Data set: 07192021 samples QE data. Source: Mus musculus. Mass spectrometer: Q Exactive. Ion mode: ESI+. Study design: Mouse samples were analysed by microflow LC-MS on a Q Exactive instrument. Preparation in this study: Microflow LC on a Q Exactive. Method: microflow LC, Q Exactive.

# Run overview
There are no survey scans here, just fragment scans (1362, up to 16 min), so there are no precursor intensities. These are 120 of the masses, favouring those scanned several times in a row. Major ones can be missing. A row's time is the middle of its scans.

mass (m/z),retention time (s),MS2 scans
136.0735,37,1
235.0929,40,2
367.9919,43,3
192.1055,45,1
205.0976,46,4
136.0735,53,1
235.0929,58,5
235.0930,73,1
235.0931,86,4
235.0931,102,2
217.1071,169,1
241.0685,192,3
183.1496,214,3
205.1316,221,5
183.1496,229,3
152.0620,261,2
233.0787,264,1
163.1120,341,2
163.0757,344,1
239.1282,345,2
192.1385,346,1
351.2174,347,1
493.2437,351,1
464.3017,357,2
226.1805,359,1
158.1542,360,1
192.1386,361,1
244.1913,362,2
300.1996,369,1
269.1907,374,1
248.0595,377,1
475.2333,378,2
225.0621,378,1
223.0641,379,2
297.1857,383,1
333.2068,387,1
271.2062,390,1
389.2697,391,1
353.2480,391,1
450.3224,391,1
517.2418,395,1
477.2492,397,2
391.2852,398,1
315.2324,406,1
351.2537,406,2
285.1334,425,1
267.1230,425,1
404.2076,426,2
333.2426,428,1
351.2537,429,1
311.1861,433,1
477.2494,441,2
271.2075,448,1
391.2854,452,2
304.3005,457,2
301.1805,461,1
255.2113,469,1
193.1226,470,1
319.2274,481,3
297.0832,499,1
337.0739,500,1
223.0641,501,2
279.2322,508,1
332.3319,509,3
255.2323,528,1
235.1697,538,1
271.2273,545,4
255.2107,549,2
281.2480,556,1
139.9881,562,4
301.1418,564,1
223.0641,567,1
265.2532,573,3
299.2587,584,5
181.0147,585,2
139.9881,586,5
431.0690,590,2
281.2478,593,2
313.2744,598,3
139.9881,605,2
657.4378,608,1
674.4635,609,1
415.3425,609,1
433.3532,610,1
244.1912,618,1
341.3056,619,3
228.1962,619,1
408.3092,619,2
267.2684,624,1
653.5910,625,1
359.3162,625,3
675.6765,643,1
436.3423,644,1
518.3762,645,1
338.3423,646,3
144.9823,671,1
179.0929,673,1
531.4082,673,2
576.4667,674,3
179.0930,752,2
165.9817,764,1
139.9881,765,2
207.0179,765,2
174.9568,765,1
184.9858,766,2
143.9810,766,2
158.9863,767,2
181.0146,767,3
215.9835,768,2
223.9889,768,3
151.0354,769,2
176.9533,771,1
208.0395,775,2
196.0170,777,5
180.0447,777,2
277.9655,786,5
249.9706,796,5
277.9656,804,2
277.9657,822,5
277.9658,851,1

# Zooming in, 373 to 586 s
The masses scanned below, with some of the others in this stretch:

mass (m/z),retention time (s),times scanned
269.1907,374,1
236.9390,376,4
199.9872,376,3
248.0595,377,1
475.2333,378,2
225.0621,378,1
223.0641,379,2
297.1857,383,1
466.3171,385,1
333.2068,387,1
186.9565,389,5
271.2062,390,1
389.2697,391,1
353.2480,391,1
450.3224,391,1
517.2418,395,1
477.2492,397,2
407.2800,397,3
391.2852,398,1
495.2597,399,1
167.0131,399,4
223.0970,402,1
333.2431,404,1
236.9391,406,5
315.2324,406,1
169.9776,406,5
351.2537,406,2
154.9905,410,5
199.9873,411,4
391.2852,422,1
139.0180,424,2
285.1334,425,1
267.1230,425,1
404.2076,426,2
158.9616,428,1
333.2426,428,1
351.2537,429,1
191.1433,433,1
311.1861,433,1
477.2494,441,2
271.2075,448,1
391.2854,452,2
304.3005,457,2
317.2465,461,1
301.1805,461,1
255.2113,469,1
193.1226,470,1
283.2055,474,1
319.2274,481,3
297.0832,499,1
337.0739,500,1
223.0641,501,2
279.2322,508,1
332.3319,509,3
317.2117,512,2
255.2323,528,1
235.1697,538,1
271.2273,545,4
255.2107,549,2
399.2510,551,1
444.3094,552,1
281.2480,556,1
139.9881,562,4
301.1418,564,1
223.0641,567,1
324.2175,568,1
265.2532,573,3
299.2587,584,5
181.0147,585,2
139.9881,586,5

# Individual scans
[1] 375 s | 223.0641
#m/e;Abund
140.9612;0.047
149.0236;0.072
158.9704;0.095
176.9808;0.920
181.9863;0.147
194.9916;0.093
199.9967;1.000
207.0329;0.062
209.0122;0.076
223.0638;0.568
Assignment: Likely inorganic or metal-containing ion. A better scan would help confirm this.

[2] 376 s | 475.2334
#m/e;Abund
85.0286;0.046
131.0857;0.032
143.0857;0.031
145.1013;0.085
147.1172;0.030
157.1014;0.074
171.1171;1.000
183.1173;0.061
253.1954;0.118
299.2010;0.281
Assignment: Likely formula C26H34O8 ([M+H]+, ion C26H35O8+).
Peak assignments:
  299.2010 C20H27O2+
  253.1954 C19H25+
  183.1173 C14H15+
  171.1171 C13H15+
  157.1014 C12H13+
  145.1013 C11H13+
  85.0286 C4H5O2+

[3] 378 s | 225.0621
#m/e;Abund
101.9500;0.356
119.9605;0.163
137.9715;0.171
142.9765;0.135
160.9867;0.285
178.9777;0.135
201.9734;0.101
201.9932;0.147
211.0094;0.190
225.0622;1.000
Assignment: No formula scored well. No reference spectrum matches.

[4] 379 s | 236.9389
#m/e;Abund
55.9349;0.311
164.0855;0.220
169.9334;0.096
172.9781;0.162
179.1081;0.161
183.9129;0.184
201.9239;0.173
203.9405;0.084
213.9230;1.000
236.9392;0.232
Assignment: Likely inorganic or metal-containing ion.

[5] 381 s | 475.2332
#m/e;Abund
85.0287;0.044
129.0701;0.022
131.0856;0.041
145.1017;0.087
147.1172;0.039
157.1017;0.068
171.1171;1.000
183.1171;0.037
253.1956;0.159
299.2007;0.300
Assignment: Likely formula C26H34O8 ([M+H]+, ion C26H35O8+).
Peak assignments:
  299.2007 C20H27O2+
  253.1956 C19H25+
  171.1171 C13H15+
  157.1017 C12H13+
  145.1017 C11H13+
  131.0856 C10H11+
  85.0287 C4H5O2+

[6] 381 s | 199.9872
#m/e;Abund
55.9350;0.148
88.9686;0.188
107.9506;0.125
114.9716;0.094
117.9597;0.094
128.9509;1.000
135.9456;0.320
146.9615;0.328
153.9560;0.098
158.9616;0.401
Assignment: Likely inorganic or metal-containing ion.

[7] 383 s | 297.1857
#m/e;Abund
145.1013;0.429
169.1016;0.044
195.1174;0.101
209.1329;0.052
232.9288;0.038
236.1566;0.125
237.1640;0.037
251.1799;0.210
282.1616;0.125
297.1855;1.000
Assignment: Ion formula C20H25O2+; adduct and structure open. Class: Prenol lipids.
Peak assignments:
  297.1855 precursor
  282.1616 C19H22O2+•
  251.1799 C19H23+ (loss of CH2O2)
  237.1640 C18H21+ (loss of C2H4O2)
  236.1566 C18H20+•
  209.1329 C16H17+ (loss of C4H8O2)
  195.1174 C15H15+
  169.1016 C13H13+
  145.1013 C11H13+

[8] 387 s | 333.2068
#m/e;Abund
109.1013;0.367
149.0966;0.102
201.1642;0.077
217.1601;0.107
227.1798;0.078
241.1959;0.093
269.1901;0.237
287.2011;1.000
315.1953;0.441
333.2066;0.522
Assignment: Likely formula C20H28O4 ([M+H]+, ion C20H29O4+). A better scan would help confirm this.
Peak assignments:
  333.2066 precursor
  315.1953 C20H27O3+ (loss of H2O)
  287.2011 C19H27O2+ (loss of CH2O2)
  269.1901 C19H25O+ (loss of CH2O2 + H2O)
  241.1959 C18H25+ (loss of C2H4O4)
  227.1798 C17H23+
  201.1642 C15H21+
  149.0966 C10H13O+
  109.1013 C8H13+
Ranked candidates for C20H28O4 [M+H]+:
  Gibberellin A12, C=C1CC23CC1CCC2C1(C)CCCC(C)(C(=O)O)C1C3C(=O)O, p=7%
  CC12CCC3C4(C)CCCC5(C)C(=O)OC(C54)C(O)C3(CC1=O)C2, p=5%
  CC(C)C1(O)C=C2C(=O)C3OC(=O)C4(C)CCCC(C)(C2CC1)C34, p=4%
  something else, p=84%

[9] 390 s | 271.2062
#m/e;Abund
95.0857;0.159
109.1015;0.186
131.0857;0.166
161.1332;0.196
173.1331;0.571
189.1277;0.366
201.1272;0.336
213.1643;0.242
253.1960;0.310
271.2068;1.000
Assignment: Ion formula C19H27O+; adduct and structure open.
Peak assignments:
  271.2068 precursor
  253.1960 C19H25+ (loss of H2O)
  213.1643 C16H21+ (loss of C3H6O)
  201.1272 C14H17O+ (loss of C5H10)
  189.1277 C13H17O+ (loss of C6H10)
  173.1331 C13H17+ (loss of C6H10O)
  161.1332 C12H17+
  131.0857 C10H11+
  109.1015 C8H13+
  95.0857 C7H11+

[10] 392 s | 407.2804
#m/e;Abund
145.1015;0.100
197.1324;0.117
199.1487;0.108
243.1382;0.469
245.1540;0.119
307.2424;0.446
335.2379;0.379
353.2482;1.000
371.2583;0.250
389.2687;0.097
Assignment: 3-alpha-7-beta-12-keto, C24H38O5, [M+H]+, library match (level 2). SMILES CC(CCC(=O)O)C1CCC2C3C(O)CC4CC(O)CCC4(C)C3CC(=O)C12C. (Steroids and steroid derivatives).
Peak assignments:
  389.2687 C24H37O4+ (loss of H2O)
  371.2583 C24H35O3+ (loss of 2 H2O)
  353.2482 C24H33O2+ (loss of 3 H2O)
  335.2379 C24H31O+
  307.2424 C23H31+
  245.1540 C16H21O2+
  199.1487 C15H19+
  197.1324 C15H17+
  145.1015 C11H13+

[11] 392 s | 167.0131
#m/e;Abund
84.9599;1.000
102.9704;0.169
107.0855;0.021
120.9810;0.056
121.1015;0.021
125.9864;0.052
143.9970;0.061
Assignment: Likely inorganic or metal-containing ion.

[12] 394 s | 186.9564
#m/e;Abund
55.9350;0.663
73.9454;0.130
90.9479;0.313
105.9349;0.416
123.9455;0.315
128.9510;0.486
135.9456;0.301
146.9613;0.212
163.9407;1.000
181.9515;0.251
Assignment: Likely inorganic or metal-containing ion.

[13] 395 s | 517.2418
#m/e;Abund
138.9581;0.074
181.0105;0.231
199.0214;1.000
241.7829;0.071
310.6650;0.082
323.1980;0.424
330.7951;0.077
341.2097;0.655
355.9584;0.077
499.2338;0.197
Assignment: Likely formula C26H38O9 ([M+Na]+, ion C26H38NaO9+).
Peak assignments:
  341.2097 C20H30NaO3+
  323.1980 C20H28NaO2+
  199.0214 C6H8NaO6+
  181.0105 C6H6NaO5+

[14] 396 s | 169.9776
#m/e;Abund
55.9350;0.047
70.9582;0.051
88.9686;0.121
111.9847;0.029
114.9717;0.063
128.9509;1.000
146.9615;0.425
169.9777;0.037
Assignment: Likely inorganic or metal-containing ion.

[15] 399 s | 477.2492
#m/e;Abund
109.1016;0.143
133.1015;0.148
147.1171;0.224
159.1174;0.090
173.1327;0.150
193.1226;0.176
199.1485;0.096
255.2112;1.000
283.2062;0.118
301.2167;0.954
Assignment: Ion formula C26H37O8+; adduct and structure open.
Peak assignments:
  301.2167 C20H29O2+
  283.2062 C20H27O+
  255.2112 C19H27+
  199.1485 C15H19+
  193.1226 C12H17O2+
  173.1327 C13H17+
  159.1174 C12H15+
  147.1171 C11H15+
  133.1015 C10H13+
  109.1016 C8H13+

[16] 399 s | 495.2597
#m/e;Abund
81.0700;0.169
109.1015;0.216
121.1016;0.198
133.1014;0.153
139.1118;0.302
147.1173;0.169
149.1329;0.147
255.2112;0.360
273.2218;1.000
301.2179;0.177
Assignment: Comes out with scan 13, and together they fit one molecule, C26H38O9, as [M+Na]+ there and [M+H]+ here. That would make the ion C26H39O9+.
Peak assignments:
  273.2218 C19H29O+
  255.2112 C19H27+
  149.1329 C11H17+
  147.1173 C11H15+
  139.1118 C9H15O+
  133.1014 C10H13+
  121.1016 C9H13+
  109.1015 C8H13+
  81.0700 C6H9+

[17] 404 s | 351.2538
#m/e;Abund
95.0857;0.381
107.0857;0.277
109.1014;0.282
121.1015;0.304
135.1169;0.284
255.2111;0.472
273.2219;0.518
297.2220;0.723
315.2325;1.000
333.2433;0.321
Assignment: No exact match. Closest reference: aphidicolin, CC1(CO)C(O)CCC2(C)C1CCC1CC3CC12CCC3(O)CO ([M+H-H2O]+ 321.2424), shifted by +30.0106 (+CH2O). That gives C21H35O4+. Treat the relationship as a lead only.
Peak assignments:
  333.2433 C21H33O3+ (loss of H2O)
  315.2325 C21H31O2+ (loss of 2 H2O)
  297.2220 C21H29O+ (loss of 3 H2O)
  273.2219 C19H29O+ (loss of C2H6O3)
  255.2111 C19H27+
  135.1169 C10H15+
  121.1015 C9H13+
  109.1014 C8H13+
  107.0857 C8H11+
  95.0857 C7H11+

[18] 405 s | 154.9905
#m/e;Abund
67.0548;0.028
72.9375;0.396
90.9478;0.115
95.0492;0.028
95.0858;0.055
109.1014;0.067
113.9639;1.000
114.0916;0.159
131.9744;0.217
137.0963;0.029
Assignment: Probably not a sample metabolite as such: iron adduct ion, FeC4H7N2O+.

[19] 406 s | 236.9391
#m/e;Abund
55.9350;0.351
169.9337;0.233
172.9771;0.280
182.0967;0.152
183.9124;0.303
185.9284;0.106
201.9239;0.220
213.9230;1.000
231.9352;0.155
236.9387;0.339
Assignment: Likely inorganic or metal-containing ion.

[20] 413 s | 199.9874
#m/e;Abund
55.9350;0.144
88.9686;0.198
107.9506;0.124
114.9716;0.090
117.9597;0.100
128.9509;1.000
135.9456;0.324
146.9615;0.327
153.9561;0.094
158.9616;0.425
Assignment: Likely inorganic or metal-containing ion.

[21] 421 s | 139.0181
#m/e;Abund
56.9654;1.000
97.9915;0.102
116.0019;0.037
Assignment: Probably not a sample metabolite as such: calcium adduct ion, CaC4H7N2O+.

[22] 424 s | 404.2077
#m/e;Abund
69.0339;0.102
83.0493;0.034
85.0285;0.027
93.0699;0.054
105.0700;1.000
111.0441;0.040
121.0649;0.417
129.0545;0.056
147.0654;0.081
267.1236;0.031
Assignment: Likely formula C22H26O6 ([M+NH4]+, ion C22H30NO6+).
Peak assignments:
  147.0654 C6H11O4+
  129.0545 C6H9O3+
  121.0649 C8H9O+
  111.0441 C6H7O2+
  105.0700 C8H9+
  93.0699 C7H9+
  69.0339 C4H5O+
Ranked candidates for C22H26O6 [M+NH4]+:
  Cc1ccc(C2OC3COC(c4ccc(C)cc4)OC3C(C(O)CO)O2)cc1, p=47%
  Cc1ccc(C2OCC(C(O)C(O)C3COC(c4ccc(C)cc4)O3)O2)cc1, p=9%
  Cc1ccccc1C1OC2COC(c3ccccc3C)OC2C(C(O)CO)O1, p=4%
  Cc1ccc(C2OCC(C3OC(c4ccc(C)cc4)OC3C(O)CO)O2)cc1, p=3%
  something else, p=37%

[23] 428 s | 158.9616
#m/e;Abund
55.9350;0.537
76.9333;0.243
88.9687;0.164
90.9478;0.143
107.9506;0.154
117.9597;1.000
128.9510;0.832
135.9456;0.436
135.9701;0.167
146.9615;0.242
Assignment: Likely salt cluster ion.

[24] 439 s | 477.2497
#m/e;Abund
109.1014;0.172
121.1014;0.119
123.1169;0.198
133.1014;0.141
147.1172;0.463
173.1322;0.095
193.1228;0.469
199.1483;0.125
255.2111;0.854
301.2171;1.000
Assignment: Ion formula C26H37O8+; adduct and structure open.
Peak assignments:
  301.2171 C20H29O2+
  255.2111 C19H27+
  199.1483 C15H19+
  193.1228 C12H17O2+
  173.1322 C13H17+
  147.1172 C11H15+
  133.1014 C10H13+
  123.1169 C9H15+
  121.1014 C9H13+
  109.1014 C8H13+

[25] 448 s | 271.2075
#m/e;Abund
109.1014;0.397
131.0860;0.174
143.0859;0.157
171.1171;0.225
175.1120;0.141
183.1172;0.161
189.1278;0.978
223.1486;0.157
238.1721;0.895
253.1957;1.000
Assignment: Ion formula C19H27O+; adduct and structure open.
Peak assignments:
  253.1957 C19H25+ (loss of H2O)
  238.1721 C18H22+•
  223.1486 C17H19+
  189.1278 C13H17O+ (loss of C6H10)
  183.1172 C14H15+ (loss of C5H12O)
  175.1120 C12H15O+ (loss of C7H12)
  171.1171 C13H15+
  143.0859 C11H11+
  131.0860 C10H11+
  109.1014 C8H13+
Ranked candidates:
  C=C1CCCC2(C)c3ccc(C(C)CO)cc3CCC12 as [M+H]+ (in silico), p=4%
  18-Norabieta-8,11,13-triene-4,15-diol, CC(C)(O)c1ccc2c(c1)CCC1C(C)(O)CCCC21C as [M+H-H2O]+, p=3%
  C=C1CCCC2(C)c3ccc(C(C)(C)O)cc3CCC12 as [M+H]+ (in silico), p=3%
  something else, p=90%

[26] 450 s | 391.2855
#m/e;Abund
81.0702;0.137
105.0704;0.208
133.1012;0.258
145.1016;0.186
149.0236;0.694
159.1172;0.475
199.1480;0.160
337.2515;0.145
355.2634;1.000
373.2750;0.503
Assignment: Ion formula C24H39O4+; adduct and structure open. Class: Steroids and steroid derivatives.
Peak assignments:
  373.2750 C24H37O3+ (loss of H2O)
  355.2634 C24H35O2+ (loss of 2 H2O)
  199.1480 C15H19+
  159.1172 C12H15+
  149.0236 C8H5O3+
  145.1016 C11H13+
  133.1012 C10H13+
  105.0704 C8H9+
  81.0702 C6H9+

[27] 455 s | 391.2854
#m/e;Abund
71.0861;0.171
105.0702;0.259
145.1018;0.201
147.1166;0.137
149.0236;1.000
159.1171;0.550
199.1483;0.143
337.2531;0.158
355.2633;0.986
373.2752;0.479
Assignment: Ion formula C24H39O4+; adduct and structure open. Class: Steroids and steroid derivatives.
Peak assignments:
  373.2752 C24H37O3+ (loss of H2O)
  355.2633 C24H35O2+ (loss of 2 H2O)
  337.2531 C24H33O+ (loss of 3 H2O)
  199.1483 C15H19+
  159.1171 C12H15+
  149.0236 C8H5O3+
  147.1166 C11H15+
  145.1018 C11H13+
  105.0702 C8H9+
  71.0861 C5H11+

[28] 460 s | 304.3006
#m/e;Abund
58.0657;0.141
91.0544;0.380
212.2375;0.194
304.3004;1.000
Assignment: Ion formula C21H38N+; adduct and structure open. Class: Benzene and substituted derivatives.
Peak assignments:
  304.3004 precursor
  212.2375 C14H30N+ (loss of C7H8)
  91.0544 C7H7+
  58.0657 C3H8N+

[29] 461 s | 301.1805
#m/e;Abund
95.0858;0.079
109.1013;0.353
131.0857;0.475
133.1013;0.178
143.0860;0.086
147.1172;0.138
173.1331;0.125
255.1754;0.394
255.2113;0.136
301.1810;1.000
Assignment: Ion formula C19H25O3+; adduct and structure open. Class: Prenol lipids.
Peak assignments:
  301.1810 precursor
  255.1754 C18H23O+ (loss of CH2O2)
  173.1331 C13H17+
  147.1172 C11H15+
  143.0860 C11H11+
  133.1013 C10H13+
  131.0857 C10H11+
  109.1013 C8H13+
  95.0858 C7H11+

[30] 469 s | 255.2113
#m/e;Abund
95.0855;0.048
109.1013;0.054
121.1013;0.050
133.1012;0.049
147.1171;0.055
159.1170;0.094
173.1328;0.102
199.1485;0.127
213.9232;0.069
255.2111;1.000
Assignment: Ion formula C19H27+; adduct and structure open.
Peak assignments:
  255.2111 precursor
  199.1485 C15H19+ (loss of C4H8)
  173.1328 C13H17+ (loss of C6H10)
  159.1170 C12H15+ (loss of C7H12)
  147.1171 C11H15+
  133.1012 C10H13+
  121.1013 C9H13+
  109.1013 C8H13+
  95.0855 C7H11+

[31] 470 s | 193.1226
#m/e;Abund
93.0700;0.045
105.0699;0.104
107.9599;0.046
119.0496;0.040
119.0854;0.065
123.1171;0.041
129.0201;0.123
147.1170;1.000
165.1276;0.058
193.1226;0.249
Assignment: Tentative composition C12H17O2+. The call may need more than this one scan.
Peak assignments:
  193.1226 precursor
  165.1276 C11H17O+ (loss of CO)
  147.1170 C11H15+ (loss of CH2O2)
  123.1171 C9H15+ (loss of C3H2O2)
  119.0854 C9H11+ (loss of C3H6O2)
  119.0496 C8H7O+ (loss of C4H10O)
  105.0699 C8H9+ (loss of C4H8O2)
  93.0700 C7H9+

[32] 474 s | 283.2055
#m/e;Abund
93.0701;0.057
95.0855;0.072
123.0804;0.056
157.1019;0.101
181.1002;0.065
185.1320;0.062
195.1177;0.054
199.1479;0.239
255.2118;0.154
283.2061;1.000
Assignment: Ion formula C20H27O+; adduct and structure open.
Peak assignments:
  283.2061 precursor
  255.2118 C19H27+ (loss of CO)
  199.1479 C15H19+ (loss of C5H8O)
  195.1177 C15H15+ (loss of C5H12O)
  185.1320 C14H17+ (loss of C6H10O)
  157.1019 C12H13+
  123.0804 C8H11O+
  95.0855 C7H11+
  93.0701 C7H9+
Ranked candidates for C20H28O2 [M+H-H2O]+:
  dehydroabietic acid, CC(C)c1ccc2c(c1)CCC1C(C)(C(=O)O)CCCC21C, p=35%
  something else, p=65%

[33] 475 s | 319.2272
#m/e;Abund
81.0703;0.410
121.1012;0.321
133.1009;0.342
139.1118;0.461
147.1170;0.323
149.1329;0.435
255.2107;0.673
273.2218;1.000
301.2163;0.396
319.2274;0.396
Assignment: Ion formula C20H31O3+; adduct and structure open.
Peak assignments:
  319.2274 precursor
  301.2163 C20H29O2+ (loss of H2O)
  273.2218 C19H29O+ (loss of CH2O2)
  255.2107 C19H27+ (loss of CH2O2 + H2O)
  149.1329 C11H17+
  147.1170 C11H15+
  139.1118 C9H15O+
  133.1009 C10H13+
  121.1012 C9H13+
  81.0703 C6H9+

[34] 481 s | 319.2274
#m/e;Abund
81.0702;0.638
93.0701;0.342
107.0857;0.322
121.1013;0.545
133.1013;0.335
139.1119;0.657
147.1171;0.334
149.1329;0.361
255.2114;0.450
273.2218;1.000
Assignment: Ion formula C20H31O3+; adduct and structure open. Class: Prenol lipids.
Peak assignments:
  273.2218 C19H29O+ (loss of CH2O2)
  255.2114 C19H27+ (loss of CH2O2 + H2O)
  149.1329 C11H17+
  147.1171 C11H15+
  139.1119 C9H15O+
  133.1013 C10H13+
  121.1013 C9H13+
  107.0857 C8H11+
  93.0701 C7H9+
  81.0702 C6H9+

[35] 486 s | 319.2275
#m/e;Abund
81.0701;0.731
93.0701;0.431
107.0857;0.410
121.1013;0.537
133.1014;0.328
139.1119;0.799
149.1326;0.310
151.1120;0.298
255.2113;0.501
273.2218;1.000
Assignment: Ion formula C20H31O3+; adduct and structure open.
Peak assignments:
  273.2218 C19H29O+ (loss of CH2O2)
  255.2113 C19H27+ (loss of CH2O2 + H2O)
  151.1120 C10H15O+
  149.1326 C11H17+
  139.1119 C9H15O+
  133.1014 C10H13+
  121.1013 C9H13+
  107.0857 C8H11+
  93.0701 C7H9+
  81.0701 C6H9+

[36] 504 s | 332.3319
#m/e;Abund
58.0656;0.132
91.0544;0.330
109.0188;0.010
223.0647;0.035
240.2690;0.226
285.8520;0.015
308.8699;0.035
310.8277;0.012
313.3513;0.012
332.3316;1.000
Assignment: [M]+ of C23H42N: Benzyl-dimethyl-tetradecylammonium, CCCCCCCCCCCCCC[N+](C)(C)Cc1ccccc1, or an isomer much like it. Class: Benzene and substituted derivatives.
Peak assignments:
  332.3316 precursor
  240.2690 C16H34N+ (loss of C7H8)
  91.0544 C7H7+
  58.0656 C3H8N+

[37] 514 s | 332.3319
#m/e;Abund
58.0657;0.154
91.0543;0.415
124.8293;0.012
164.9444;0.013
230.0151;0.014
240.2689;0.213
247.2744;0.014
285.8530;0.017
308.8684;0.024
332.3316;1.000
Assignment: [M]+ of C23H42N: Benzyl-dimethyl-tetradecylammonium, CCCCCCCCCCCCCC[N+](C)(C)Cc1ccccc1, or an isomer much like it. Class: Benzene and substituted derivatives.
Peak assignments:
  332.3316 precursor
  240.2689 C16H34N+ (loss of C7H8)
  91.0543 C7H7+
  58.0657 C3H8N+

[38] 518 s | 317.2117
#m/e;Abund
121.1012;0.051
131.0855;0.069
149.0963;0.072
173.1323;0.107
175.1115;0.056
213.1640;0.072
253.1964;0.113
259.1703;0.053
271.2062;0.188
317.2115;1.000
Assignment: Likely formula C20H28O3 ([M+H]+, ion C20H29O3+). Class: Prenol lipids.
Peak assignments:
  317.2115 precursor
  271.2062 C19H27O+ (loss of CH2O2)
  259.1703 C17H23O2+ (loss of C3H6O)
  253.1964 C19H25+ (loss of CH2O2 + H2O)
  213.1640 C16H21+
  175.1115 C12H15O+
  173.1323 C13H17+
  149.0963 C10H13O+
  131.0855 C10H11+
  121.1012 C9H13+

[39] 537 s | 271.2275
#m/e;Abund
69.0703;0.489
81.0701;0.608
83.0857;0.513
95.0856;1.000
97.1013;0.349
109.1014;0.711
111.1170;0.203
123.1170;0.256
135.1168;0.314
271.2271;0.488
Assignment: Level 3: related to FA 16:1, with +O (+15.9949 Da). Ion C16H31O3+, neutral C16H30O3. Likely change: an extra oxygen (hydroxylated or oxidized form). The formula is firmer than the structure.
Peak assignments:
  271.2271 precursor
  135.1168 C10H15+
  123.1170 C9H15+
  111.1170 C8H15+
  109.1014 C8H13+
  97.1013 C7H13+
  95.0856 C7H11+
  83.0857 C6H11+
  81.0701 C6H9+
  69.0703 C5H9+

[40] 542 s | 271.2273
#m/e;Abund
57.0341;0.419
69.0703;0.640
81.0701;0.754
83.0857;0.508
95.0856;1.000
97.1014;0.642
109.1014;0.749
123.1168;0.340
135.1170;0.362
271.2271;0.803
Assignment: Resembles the [M+H]+ spectrum of FA 18:2;O (m/z 297.2424); the precursor differs by -C2H2. So [M+H]+ of C16H30O3. Probably C2H2 fewer; the site is not known. The formula is firmer than the structure.
Peak assignments:
  271.2271 precursor
  135.1170 C10H15+
  123.1168 C9H15+
  109.1014 C8H13+
  97.1014 C7H13+
  95.0856 C7H11+
  83.0857 C6H11+
  81.0701 C6H9+
  69.0703 C5H9+
  57.0341 C3H5O+

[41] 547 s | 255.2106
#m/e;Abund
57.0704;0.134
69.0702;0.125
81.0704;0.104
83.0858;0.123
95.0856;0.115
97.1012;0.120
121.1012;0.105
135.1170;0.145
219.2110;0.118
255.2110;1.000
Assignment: Tentative composition C19H27+.
Peak assignments:
  255.2110 precursor
  135.1170 C10H15+
  121.1012 C9H13+
  97.1012 C7H13+
  95.0856 C7H11+
  83.0858 C6H11+
  81.0704 C6H9+
  69.0702 C5H9+
  57.0704 C4H9+

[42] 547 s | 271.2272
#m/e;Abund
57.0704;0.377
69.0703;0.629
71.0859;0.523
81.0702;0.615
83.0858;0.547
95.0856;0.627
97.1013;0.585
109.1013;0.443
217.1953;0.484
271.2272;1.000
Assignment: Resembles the [M+H]+ spectrum of FA 16:1 (m/z 255.2319); the precursor differs by +O. That gives C16H30O3 ([M+H]+). Most simply an extra oxygen (hydroxylated or oxidized form), position undetermined. The formula is firmer than the structure.
Peak assignments:
  271.2272 precursor
  109.1013 C8H13+
  97.1013 C7H13+
  95.0856 C7H11+
  83.0858 C6H11+
  81.0702 C6H9+
  71.0859 C5H11+
  69.0703 C5H9+
  57.0704 C4H9+

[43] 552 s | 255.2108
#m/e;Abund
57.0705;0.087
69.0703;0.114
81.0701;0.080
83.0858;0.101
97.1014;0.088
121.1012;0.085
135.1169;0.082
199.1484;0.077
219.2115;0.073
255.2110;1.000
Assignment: Tentative composition C19H27+.
Peak assignments:
  255.2110 precursor
  199.1484 C15H19+ (loss of C4H8)
  135.1169 C10H15+
  121.1012 C9H13+
  97.1014 C7H13+
  83.0858 C6H11+
  81.0701 C6H9+
  69.0703 C5H9+
  57.0705 C4H9+

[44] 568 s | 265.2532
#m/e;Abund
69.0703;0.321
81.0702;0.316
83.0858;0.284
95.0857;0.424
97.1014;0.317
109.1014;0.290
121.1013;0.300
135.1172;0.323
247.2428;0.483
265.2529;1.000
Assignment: Ion formula C18H33O+; adduct and structure open.
Peak assignments:
  265.2529 precursor
  247.2428 C18H31+ (loss of H2O)
  135.1172 C10H15+
  121.1013 C9H13+
  109.1014 C8H13+
  97.1014 C7H13+
  95.0857 C7H11+
  83.0858 C6H11+
  81.0702 C6H9+
  69.0703 C5H9+

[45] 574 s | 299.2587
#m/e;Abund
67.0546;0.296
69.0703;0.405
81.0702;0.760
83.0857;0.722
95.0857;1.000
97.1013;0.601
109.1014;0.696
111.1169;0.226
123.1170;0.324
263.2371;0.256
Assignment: Ion formula C18H35O3+; adduct and structure open.
Peak assignments:
  263.2371 C18H31O+ (loss of 2 H2O)
  123.1170 C9H15+
  111.1169 C8H15+
  109.1014 C8H13+
  97.1013 C7H13+
  95.0857 C7H11+
  83.0857 C6H11+
  81.0702 C6H9+
  69.0703 C5H9+
  67.0546 C5H7+

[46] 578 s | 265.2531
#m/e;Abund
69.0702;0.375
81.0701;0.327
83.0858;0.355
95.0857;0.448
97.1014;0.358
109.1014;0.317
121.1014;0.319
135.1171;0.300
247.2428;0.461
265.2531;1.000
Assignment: Ion formula C18H33O+; adduct and structure open.
Peak assignments:
  265.2531 precursor
  247.2428 C18H31+ (loss of H2O)
  135.1171 C10H15+
  121.1014 C9H13+
  109.1014 C8H13+
  97.1014 C7H13+
  95.0857 C7H11+
  83.0858 C6H11+
  81.0701 C6H9+
  69.0702 C5H9+

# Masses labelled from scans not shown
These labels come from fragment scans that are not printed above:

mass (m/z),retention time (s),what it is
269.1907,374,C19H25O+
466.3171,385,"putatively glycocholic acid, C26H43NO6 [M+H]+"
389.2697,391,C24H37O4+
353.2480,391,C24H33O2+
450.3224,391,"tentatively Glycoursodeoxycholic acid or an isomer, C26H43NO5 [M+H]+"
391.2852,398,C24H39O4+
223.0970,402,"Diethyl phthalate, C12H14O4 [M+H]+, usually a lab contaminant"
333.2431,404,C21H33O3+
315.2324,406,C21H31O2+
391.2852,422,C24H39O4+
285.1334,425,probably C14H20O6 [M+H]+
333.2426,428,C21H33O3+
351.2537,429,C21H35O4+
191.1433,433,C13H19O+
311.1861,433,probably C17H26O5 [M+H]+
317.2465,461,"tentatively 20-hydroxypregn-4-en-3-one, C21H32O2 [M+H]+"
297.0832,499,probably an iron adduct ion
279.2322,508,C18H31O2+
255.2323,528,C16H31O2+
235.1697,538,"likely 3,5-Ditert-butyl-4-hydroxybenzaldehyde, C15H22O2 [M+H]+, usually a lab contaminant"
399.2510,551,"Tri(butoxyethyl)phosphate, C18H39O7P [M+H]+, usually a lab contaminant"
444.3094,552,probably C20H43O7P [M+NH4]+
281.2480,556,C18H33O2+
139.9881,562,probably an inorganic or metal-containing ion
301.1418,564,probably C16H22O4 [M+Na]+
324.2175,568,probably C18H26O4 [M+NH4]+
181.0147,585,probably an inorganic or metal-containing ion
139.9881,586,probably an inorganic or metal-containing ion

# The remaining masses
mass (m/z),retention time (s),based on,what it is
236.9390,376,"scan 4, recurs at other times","probably an inorganic or metal-containing ion (perhaps background, or a peak's tail)"
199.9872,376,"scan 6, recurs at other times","probably an inorganic or metal-containing ion (perhaps background, or a peak's tail)"
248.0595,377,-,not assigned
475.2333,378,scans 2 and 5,probably C26H34O8 [M+H]+
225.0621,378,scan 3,not assigned
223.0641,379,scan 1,probably an inorganic or metal-containing ion
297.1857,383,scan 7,C20H25O2+
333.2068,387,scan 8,probably C20H28O4 [M+H]+
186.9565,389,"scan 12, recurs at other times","probably an inorganic or metal-containing ion (perhaps background, or a peak's tail)"
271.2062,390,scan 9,C19H27O+
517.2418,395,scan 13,probably C26H38O9 [M+Na]+
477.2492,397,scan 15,C26H37O8+
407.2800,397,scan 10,"putatively 3-alpha-7-beta-12-keto, C24H38O5 [M+H]+"
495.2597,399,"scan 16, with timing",probably [M+H]+ of the molecule that gives 517.2418 (C26H38O9)
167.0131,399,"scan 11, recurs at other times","probably an inorganic or metal-containing ion (perhaps background, or a peak's tail)"
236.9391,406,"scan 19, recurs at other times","probably an inorganic or metal-containing ion (perhaps background, or a peak's tail)"
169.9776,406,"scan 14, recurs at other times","probably an inorganic or metal-containing ion (perhaps background, or a peak's tail)"
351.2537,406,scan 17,C21H35O4+
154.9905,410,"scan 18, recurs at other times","probably an iron adduct ion (perhaps background, or a peak's tail)"
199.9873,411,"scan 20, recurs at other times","probably an inorganic or metal-containing ion (perhaps background, or a peak's tail)"
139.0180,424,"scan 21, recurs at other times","probably a calcium adduct ion (perhaps background, or a peak's tail)"
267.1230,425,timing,probably [M+H-H2O]+ of the molecule that gives 285.1334 (C14H20O6)
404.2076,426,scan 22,probably C22H26O6 [M+NH4]+
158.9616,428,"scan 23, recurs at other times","probably a salt cluster ion (perhaps background, or a peak's tail)"
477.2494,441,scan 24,C26H37O8+
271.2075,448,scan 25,C19H27O+
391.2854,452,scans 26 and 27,C24H39O4+
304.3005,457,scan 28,C21H38N+
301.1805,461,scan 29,C19H25O3+
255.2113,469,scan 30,C19H27+
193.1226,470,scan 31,tentatively C12H17O2+
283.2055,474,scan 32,C20H27O+
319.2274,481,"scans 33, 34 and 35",C20H31O3+
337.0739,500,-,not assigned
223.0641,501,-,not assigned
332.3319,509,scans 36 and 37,"Benzyl-dimethyl-tetradecylammonium or an isomer, C23H42N [M]+, usually a lab contaminant"
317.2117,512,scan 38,probably C20H28O3 [M+H]+
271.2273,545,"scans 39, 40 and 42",probably C16H30O3 [M+H]+
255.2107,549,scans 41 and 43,tentatively C19H27+
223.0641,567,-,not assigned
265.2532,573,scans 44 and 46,C18H33O+
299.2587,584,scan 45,C18H35O3+

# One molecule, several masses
- At 395 s, 2 masses probably come from one molecule, C26H38O9: 517.2418 [M+Na]+ and 495.2597 [M+H]+.
- At 425 s, 2 masses probably come from one molecule, C14H20O6: 285.1334 [M+H]+ and 267.1230 [M+H-H2O]+.